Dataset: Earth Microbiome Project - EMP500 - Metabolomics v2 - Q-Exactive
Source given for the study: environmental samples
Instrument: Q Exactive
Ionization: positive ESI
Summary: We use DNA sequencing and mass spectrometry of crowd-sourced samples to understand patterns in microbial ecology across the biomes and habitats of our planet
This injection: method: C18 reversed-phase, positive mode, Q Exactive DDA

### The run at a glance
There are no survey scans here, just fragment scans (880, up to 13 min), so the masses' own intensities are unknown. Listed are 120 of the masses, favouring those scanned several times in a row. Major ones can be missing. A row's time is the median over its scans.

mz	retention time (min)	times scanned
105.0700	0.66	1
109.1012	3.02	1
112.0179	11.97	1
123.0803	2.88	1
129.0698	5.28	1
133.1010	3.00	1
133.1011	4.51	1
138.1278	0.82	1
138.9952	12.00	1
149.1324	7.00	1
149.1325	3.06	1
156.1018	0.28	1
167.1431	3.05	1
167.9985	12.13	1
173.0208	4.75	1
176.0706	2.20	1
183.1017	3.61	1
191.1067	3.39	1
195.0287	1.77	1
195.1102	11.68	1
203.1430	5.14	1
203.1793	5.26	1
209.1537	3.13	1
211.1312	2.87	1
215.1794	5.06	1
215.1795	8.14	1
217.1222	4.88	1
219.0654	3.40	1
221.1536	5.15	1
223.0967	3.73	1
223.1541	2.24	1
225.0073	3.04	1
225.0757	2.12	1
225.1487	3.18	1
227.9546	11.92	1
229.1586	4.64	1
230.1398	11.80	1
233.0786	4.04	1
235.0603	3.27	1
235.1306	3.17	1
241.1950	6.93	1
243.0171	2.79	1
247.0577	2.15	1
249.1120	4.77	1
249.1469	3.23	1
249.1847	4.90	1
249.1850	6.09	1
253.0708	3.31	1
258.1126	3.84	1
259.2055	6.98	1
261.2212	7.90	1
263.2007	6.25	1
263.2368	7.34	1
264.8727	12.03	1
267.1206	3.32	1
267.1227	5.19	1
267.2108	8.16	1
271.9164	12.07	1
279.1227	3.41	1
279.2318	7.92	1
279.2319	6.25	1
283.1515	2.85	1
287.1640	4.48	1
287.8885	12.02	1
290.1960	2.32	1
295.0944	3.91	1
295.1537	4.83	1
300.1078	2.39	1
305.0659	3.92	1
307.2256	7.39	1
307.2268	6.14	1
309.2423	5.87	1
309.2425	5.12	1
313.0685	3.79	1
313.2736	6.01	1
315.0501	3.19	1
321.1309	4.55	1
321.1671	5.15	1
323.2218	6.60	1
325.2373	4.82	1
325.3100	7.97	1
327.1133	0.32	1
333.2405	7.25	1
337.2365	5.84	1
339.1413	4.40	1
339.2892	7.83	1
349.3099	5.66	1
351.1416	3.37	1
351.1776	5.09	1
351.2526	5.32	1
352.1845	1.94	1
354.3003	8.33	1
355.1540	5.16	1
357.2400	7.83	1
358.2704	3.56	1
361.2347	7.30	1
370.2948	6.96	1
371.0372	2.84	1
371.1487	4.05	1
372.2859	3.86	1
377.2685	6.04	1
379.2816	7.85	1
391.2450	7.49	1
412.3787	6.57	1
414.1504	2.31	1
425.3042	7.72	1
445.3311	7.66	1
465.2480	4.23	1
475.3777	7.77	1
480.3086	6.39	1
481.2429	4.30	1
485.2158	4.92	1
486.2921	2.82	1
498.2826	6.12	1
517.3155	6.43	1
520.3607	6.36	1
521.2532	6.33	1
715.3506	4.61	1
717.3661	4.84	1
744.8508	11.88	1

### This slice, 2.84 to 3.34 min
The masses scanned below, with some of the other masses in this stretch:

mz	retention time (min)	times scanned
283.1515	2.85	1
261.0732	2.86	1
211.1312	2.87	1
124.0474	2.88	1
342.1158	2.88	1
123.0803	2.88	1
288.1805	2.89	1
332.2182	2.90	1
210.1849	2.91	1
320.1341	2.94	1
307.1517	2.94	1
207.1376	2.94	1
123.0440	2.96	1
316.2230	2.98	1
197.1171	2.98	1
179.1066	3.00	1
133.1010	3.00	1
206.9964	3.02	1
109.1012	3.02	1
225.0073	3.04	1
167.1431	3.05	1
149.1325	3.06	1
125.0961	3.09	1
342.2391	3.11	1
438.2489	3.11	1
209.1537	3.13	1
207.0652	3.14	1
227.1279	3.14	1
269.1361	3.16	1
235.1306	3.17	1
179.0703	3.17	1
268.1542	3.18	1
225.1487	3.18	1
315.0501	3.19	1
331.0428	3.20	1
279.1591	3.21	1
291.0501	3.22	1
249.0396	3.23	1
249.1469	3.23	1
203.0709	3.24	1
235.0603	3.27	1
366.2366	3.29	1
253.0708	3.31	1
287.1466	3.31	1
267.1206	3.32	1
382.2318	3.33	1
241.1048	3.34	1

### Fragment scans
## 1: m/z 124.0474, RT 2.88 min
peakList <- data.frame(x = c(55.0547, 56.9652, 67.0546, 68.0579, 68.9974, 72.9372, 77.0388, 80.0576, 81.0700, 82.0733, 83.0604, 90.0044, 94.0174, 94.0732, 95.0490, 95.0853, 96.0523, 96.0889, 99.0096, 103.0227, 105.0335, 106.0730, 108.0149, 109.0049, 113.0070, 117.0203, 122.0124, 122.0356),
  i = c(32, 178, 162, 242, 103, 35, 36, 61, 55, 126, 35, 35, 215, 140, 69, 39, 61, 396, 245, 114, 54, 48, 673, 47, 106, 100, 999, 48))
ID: Composition C7H7O2+; not identified further. What was isolated is the M+1 isotope of that ion.

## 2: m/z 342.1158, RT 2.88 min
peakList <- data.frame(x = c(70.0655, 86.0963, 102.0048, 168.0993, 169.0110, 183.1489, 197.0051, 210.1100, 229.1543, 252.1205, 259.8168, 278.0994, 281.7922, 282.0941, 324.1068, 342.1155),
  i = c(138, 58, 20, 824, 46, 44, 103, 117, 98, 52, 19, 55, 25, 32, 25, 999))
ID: Ion C13H21NNaO8+, likely [M+Na]+ of C13H21NO8; structure open. Likely class: Carboxylic acids and derivatives.
Peak assignments: 342.1155 = C13H21NNaO8+ precursor; 278.0994 = C12H17NNaO5+; 252.1205 = C11H19NNaO4+; 210.1100 = C9H17NNaO3+; 197.0051 = C6H6NaO6+; 169.0110 = C5H6NaO5+; 168.0993 = C7H15NNaO2+; 86.0963 = C5H12N+; 70.0655 = C4H8N+
Ranked candidates for C13H21NO8 [M+Na]+: 0.11 COC(=O)C(CC(C)C)NC(=O)CC(O)(CC(=O)O)C(=O)O (in silico); 0.89 not listed

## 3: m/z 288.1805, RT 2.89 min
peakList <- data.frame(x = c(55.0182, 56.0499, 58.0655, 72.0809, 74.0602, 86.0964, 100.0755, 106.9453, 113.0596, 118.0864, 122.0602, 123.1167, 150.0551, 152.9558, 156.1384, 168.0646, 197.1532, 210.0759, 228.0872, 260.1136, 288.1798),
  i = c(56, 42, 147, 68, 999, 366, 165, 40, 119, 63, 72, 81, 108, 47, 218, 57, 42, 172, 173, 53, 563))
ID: Ion C14H26NO5+, likely [M+H]+ of C14H25NO5; structure open.
Peak assignments: 288.1798 = C14H26NO5+ precursor; 197.1532 = C12H21O2+; 156.1384 = C9H18NO+; 150.0551 = C8H8NO2+; 123.1167 = C9H15+; 122.0602 = C7H8NO+; 118.0864 = C5H12NO2+; 113.0596 = C6H9O2+; 100.0755 = C5H10NO+; 86.0964 = C5H12N+; 74.0602 = C3H8NO+; 72.0809 = C4H10N+; 58.0655 = C3H8N+; 56.0499 = C3H6N+; 55.0182 = C3H3O+
Ranked candidates for C14H25NO5 [M+H]+: 0.16 COC(=O)CCC(=O)OC1CC(C)(C)N(O)C(C)(C)C1; 0.11 CC1(C)CC(OC(=O)CCCC(=O)O)CC(C)(C)N1O (in silico); 0.04 CC(CC(=O)O)C(=O)OC1CC(C)(C)N(O)C(C)(C)C1; 0.69 not listed

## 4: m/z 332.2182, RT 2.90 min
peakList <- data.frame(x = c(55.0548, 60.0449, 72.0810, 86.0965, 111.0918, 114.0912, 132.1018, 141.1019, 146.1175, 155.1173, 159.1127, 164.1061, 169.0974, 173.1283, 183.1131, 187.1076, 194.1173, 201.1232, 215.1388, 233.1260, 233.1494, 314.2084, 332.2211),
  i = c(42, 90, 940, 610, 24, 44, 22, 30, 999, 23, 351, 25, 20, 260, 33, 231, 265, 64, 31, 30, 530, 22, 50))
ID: Ion C15H30N3O5+, likely [M+H]+ of C15H29N3O5; structure open.
Peak assignments: 332.2211 = C15H30N3O5+ precursor; 233.1494 = C10H21N2O4+; 201.1232 = C9H17N2O3+; 187.1076 = C8H15N2O3+; 173.1283 = C8H17N2O2+; 159.1127 = C7H15N2O2+; 146.1175 = C7H16NO2+; 114.0912 = C6H12NO+; 86.0965 = C5H12N+; 72.0810 = C4H10N+; 60.0449 = C2H6NO+; 55.0548 = C4H7+

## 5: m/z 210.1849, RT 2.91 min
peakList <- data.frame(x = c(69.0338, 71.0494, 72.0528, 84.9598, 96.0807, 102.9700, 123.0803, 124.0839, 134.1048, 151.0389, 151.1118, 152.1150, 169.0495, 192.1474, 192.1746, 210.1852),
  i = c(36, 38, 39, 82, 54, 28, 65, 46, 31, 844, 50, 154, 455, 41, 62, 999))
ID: Tentative composition C13H24NO+. Another ion of the same compound would help confirm this. Some main peaks are unassigned, so the spectrum may be mixed.

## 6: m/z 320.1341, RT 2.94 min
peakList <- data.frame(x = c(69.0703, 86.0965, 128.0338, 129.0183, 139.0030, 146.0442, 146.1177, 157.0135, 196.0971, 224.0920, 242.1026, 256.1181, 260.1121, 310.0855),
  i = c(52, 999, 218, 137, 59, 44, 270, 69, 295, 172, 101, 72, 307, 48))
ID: Comes out with scan 2, and the two masses fit one molecule, C13H21NO8, as [M+Na]+ there and [M+H]+ here. That would make the ion C13H22NO8+.
Peak assignments: 260.1121 = C11H18NO6+; 256.1181 = C12H18NO5+; 242.1026 = C11H16NO5+; 224.0920 = C11H14NO4+; 196.0971 = C10H14NO3+; 157.0135 = C6H5O5+; 146.1177 = C7H16NO2+; 146.0442 = C5H8NO4+; 129.0183 = C5H5O4+; 128.0338 = C5H6NO3+; 86.0965 = C5H12N+; 69.0703 = C5H9+

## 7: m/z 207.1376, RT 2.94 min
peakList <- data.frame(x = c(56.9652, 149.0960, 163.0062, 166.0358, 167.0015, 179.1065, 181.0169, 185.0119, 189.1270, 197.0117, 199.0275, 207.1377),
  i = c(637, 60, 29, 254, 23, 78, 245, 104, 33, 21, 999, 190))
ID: Tentative composition C13H19O2+. Some main peaks are unassigned, so the spectrum may be mixed.

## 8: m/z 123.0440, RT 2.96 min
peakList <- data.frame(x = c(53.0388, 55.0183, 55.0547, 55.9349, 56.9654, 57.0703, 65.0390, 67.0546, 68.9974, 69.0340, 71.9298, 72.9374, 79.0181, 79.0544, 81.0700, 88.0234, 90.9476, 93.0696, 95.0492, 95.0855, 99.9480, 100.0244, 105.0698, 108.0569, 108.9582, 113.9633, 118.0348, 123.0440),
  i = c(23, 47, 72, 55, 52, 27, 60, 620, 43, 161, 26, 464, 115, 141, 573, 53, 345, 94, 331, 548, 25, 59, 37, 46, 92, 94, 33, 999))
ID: Ion C7H7O2+, likely [M+H]+ of C7H6O2; structure open.

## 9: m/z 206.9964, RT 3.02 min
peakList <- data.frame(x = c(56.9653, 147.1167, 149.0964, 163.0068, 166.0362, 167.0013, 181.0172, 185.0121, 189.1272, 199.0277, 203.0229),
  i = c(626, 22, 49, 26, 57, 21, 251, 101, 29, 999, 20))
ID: Probably not a sample metabolite as such: calcium adduct ion, CaC8H7O4+.

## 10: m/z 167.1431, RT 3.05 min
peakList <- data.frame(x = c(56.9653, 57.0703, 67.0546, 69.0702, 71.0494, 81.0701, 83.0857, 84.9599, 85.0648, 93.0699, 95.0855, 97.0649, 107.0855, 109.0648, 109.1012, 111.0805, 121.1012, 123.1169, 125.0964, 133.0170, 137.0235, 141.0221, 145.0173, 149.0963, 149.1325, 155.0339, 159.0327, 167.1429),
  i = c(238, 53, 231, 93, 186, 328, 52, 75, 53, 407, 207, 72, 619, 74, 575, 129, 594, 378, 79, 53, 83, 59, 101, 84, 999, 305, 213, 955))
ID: Ion C11H19O+, likely [M+H]+ of C11H18O; structure open.
Peak assignments: 167.1429 = C11H19O+ precursor; 149.1325 = C11H17+; 125.0964 = C8H13O+; 123.1169 = C9H15+; 111.0805 = C7H11O+; 109.1012 = C8H13+; 109.0648 = C7H9O+; 107.0855 = C8H11+; 97.0649 = C6H9O+; 95.0855 = C7H11+; 93.0699 = C7H9+; 85.0648 = C5H9O+; 83.0857 = C6H11+; 81.0701 = C6H9+; 71.0494 = C4H7O+; 69.0702 = C5H9+; 67.0546 = C5H7+; 57.0703 = C4H9+
Ranked candidates for C11H18O [M+H]+: 0.39 2,6,6-Trimethyl-1-cyclohexene-1-acetaldehyde, CC1=C(CC=O)C(C)(C)CCC1; 0.06 3-(2,2,3-trimethylcyclopent-3-en-1-yl)propanal, CC1=CCC(CCC=O)C1(C)C; 0.05 1-[(1R,2S)-1,2,4-trimethylcyclohex-3-en-1-yl]ethanone, CC(=O)C1(C)CCC(C)=CC1C; 0.04 2-(3,5,5-trimethylcyclohex-2-en-1-yl)acetaldehyde, CC1=CC(CC=O)CC(C)(C)C1; 0.04 CC(C)=CC1C(CC=O)C1(C)C; 0.42 not listed

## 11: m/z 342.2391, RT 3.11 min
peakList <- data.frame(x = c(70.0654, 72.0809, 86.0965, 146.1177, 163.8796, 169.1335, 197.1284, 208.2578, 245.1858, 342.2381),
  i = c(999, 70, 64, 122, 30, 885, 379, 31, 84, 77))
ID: Ion C17H32N3O4+, likely [M+H]+ of C17H31N3O4; structure open.
Peak assignments: 342.2381 = C17H32N3O4+ precursor; 245.1858 = C12H25N2O3+; 197.1284 = C10H17N2O2+; 169.1335 = C9H17N2O+; 146.1177 = C7H16NO2+; 86.0965 = C5H12N+; 72.0809 = C4H10N+; 70.0654 = C4H8N+
Ranked candidates for C17H31N3O4 [M+H]+: 0.13 COC(=O)C(CC(C)C)NC(=O)C(NC(=O)C1CCCN1)C(C)C (in silico); 0.11 CCC(C)C(NC(=O)C(NC(=O)C1CCCN1)C(C)C)C(=O)OC (in silico); 0.76 not listed

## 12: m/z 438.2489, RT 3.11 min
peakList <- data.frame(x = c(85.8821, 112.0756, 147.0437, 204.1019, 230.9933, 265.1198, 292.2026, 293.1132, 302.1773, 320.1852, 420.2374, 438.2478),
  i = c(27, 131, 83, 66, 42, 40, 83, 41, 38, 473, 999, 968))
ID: Mass differences fit H2O to 420.2374. Small ions: 112.0756 C6H10NO+.

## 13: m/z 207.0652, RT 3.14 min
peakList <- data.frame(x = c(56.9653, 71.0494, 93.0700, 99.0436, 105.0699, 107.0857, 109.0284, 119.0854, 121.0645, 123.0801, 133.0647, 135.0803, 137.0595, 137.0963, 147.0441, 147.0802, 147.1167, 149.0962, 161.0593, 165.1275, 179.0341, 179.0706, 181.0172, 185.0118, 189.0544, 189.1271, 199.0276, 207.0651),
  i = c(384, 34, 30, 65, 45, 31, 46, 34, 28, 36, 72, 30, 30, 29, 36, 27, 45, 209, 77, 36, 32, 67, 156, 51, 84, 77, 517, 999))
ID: Tentative composition C11H11O4+.

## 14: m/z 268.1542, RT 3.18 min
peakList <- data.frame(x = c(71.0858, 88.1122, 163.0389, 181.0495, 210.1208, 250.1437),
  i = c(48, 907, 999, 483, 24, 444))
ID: Tentative composition C14H22NO4+.
Peak assignments: 250.1437 = C14H20NO3+; 181.0495 = C9H9O4+; 88.1122 = C5H14N+; 71.0858 = C5H11+

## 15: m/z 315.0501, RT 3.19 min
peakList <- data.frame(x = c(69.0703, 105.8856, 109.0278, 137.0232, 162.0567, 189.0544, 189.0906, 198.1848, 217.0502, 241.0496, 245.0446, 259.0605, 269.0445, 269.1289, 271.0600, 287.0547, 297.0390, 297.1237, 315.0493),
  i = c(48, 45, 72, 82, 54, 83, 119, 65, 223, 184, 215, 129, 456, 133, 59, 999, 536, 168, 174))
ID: Composition C16H11O7+; not identified further.
Peak assignments: 315.0493 = C16H11O7+ precursor; 297.0390 = C16H9O6+; 287.0547 = C15H11O6+; 271.0600 = C15H11O5+; 269.0445 = C15H9O5+; 259.0605 = C14H11O5+; 245.0446 = C13H9O5+; 241.0496 = C14H9O4+; 217.0502 = C12H9O4+; 137.0232 = C7H5O3+; 109.0278 = C6H5O2+

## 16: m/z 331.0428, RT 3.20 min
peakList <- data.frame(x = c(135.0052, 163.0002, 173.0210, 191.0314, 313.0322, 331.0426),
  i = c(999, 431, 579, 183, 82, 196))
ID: Ranked ion formulas (unconfirmed): C14H12NaO8+ 0.73. The first would be C14H12O8 as [M+Na]+. If C14H12NaO8+: fragment formulas: 313.0322 C14H10NaO7+, 191.0314 C8H8NaO4+, 173.0210 C8H6NaO3+, 163.0002 C6H4NaO4+, 135.0052 C5H4NaO3+.

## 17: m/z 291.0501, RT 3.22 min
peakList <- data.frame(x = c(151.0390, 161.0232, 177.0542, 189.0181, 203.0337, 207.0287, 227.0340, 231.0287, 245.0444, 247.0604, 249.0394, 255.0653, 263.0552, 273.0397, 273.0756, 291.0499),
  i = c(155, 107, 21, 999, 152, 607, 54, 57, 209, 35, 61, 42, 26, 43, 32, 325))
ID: Composition C14H11O7+; not identified further.
Peak assignments: 291.0499 = C14H11O7+ precursor; 273.0397 = C14H9O6+; 249.0394 = C12H9O6+; 245.0444 = C13H9O5+; 231.0287 = C12H7O5+; 227.0340 = C13H7O4+; 207.0287 = C10H7O5+; 203.0337 = C11H7O4+; 161.0232 = C9H5O3+; 151.0390 = C8H7O3+

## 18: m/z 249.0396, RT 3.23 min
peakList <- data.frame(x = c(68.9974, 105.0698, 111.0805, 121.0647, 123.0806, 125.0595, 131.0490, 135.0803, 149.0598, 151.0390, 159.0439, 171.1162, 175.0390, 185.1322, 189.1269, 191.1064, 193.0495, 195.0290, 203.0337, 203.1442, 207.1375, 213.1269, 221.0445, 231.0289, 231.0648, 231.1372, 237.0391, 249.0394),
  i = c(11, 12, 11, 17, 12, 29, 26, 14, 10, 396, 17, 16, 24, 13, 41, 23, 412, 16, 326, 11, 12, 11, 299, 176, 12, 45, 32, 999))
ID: Composition C12H9O6+; not identified further.
Peak assignments: 249.0394 = C12H9O6+ precursor; 231.0289 = C12H7O5+; 221.0445 = C11H9O5+; 203.0337 = C11H7O4+; 193.0495 = C10H9O4+; 175.0390 = C10H7O3+; 159.0439 = C10H7O2+; 151.0390 = C8H7O3+; 131.0490 = C9H7O+

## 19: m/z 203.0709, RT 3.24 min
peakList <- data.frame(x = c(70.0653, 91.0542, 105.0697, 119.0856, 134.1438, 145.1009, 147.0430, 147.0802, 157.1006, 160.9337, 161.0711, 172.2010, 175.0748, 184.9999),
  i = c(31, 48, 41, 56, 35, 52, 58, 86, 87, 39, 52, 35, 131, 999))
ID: Mass differences fit CO to 175.0748.

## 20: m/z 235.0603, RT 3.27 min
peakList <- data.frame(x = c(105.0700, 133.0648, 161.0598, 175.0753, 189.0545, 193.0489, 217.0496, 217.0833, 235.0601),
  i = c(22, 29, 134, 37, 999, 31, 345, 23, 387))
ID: Composition C12H11O5+; not identified further.
Peak assignments: 235.0601 = C12H11O5+ precursor; 217.0496 = C12H9O4+; 189.0545 = C11H9O3+; 161.0598 = C10H9O2+

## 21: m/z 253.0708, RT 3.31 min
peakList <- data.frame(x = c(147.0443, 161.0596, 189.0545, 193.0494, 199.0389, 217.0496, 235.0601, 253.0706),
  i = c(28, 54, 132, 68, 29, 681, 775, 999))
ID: Ion C12H13O6+, likely [M+H]+ of C12H12O6; structure open.
Peak assignments: 253.0706 = C12H13O6+ precursor; 235.0601 = C12H11O5+; 217.0496 = C12H9O4+; 193.0494 = C10H9O4+; 189.0545 = C11H9O3+; 161.0596 = C10H9O2+

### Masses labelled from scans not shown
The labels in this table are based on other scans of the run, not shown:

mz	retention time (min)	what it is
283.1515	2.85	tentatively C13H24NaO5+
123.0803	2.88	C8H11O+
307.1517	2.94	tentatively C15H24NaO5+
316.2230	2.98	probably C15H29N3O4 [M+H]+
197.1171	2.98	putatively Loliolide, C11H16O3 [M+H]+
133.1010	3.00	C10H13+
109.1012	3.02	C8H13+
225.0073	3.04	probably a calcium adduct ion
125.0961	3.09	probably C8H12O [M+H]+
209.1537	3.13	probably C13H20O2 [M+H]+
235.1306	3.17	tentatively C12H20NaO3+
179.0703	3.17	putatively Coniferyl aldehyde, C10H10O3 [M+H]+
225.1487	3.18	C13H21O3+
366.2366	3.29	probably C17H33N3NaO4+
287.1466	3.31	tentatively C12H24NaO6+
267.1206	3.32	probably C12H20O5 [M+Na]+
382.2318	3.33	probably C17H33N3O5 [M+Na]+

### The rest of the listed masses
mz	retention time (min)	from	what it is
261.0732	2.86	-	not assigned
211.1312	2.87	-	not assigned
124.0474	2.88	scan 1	perhaps an isotope peak of C7H7O2+
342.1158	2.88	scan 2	probably C13H21NO8 [M+Na]+
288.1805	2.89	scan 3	probably C14H25NO5 [M+H]+
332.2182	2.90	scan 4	probably C15H29N3O5 [M+H]+
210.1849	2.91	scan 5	tentatively C13H24NO+ (the spectrum may be mixed)
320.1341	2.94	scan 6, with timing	probably [M+H]+ of the molecule that gives 342.1158 (C13H21NO8)
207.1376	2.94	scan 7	tentatively C13H19O2+ (the spectrum may be mixed)
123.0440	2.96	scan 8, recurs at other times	probably C7H6O2 [M+H]+ (perhaps background, or a peak's tail)
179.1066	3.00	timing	probably [M+H-H2O]+ of the molecule that gives 197.1171 (putatively Loliolide)
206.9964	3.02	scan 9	probably a calcium adduct ion
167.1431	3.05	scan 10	probably C11H18O [M+H]+
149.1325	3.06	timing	probably [M+H-H2O]+ of the molecule that gives 167.1431 (C11H18O)
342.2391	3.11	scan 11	probably C17H31N3O4 [M+H]+
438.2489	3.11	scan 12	not assigned
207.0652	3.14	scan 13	tentatively C11H11O4+
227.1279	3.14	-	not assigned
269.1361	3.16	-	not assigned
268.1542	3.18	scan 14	tentatively C14H22NO4+
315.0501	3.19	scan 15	C16H11O7+
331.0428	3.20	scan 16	not assigned
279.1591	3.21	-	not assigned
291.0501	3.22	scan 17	C14H11O7+
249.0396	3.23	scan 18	C12H9O6+
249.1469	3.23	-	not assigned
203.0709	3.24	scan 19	not assigned
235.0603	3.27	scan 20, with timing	probably [M+H-H2O]+ of the molecule that gives 253.0708 (C12H12O6)
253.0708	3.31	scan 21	probably C12H12O6 [M+H]+
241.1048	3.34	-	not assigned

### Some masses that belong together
- At 2.88 min, 2 masses probably come from one molecule, C13H21NO8: 342.1158 [M+Na]+ and 320.1341 [M+H]+.
- At 2.98 min, 2 masses probably come from one molecule, putatively Loliolide (C11H16O3): 197.1171 [M+H]+ and 179.1066 [M+H-H2O]+.
- At 3.05 min, 2 masses probably come from one molecule, C11H18O: 167.1431 [M+H]+ and 149.1325 [M+H-H2O]+.
- At 3.31 min, 2 masses probably come from one molecule, C12H12O6: 253.0708 [M+H]+ and 235.0603 [M+H-H2O]+.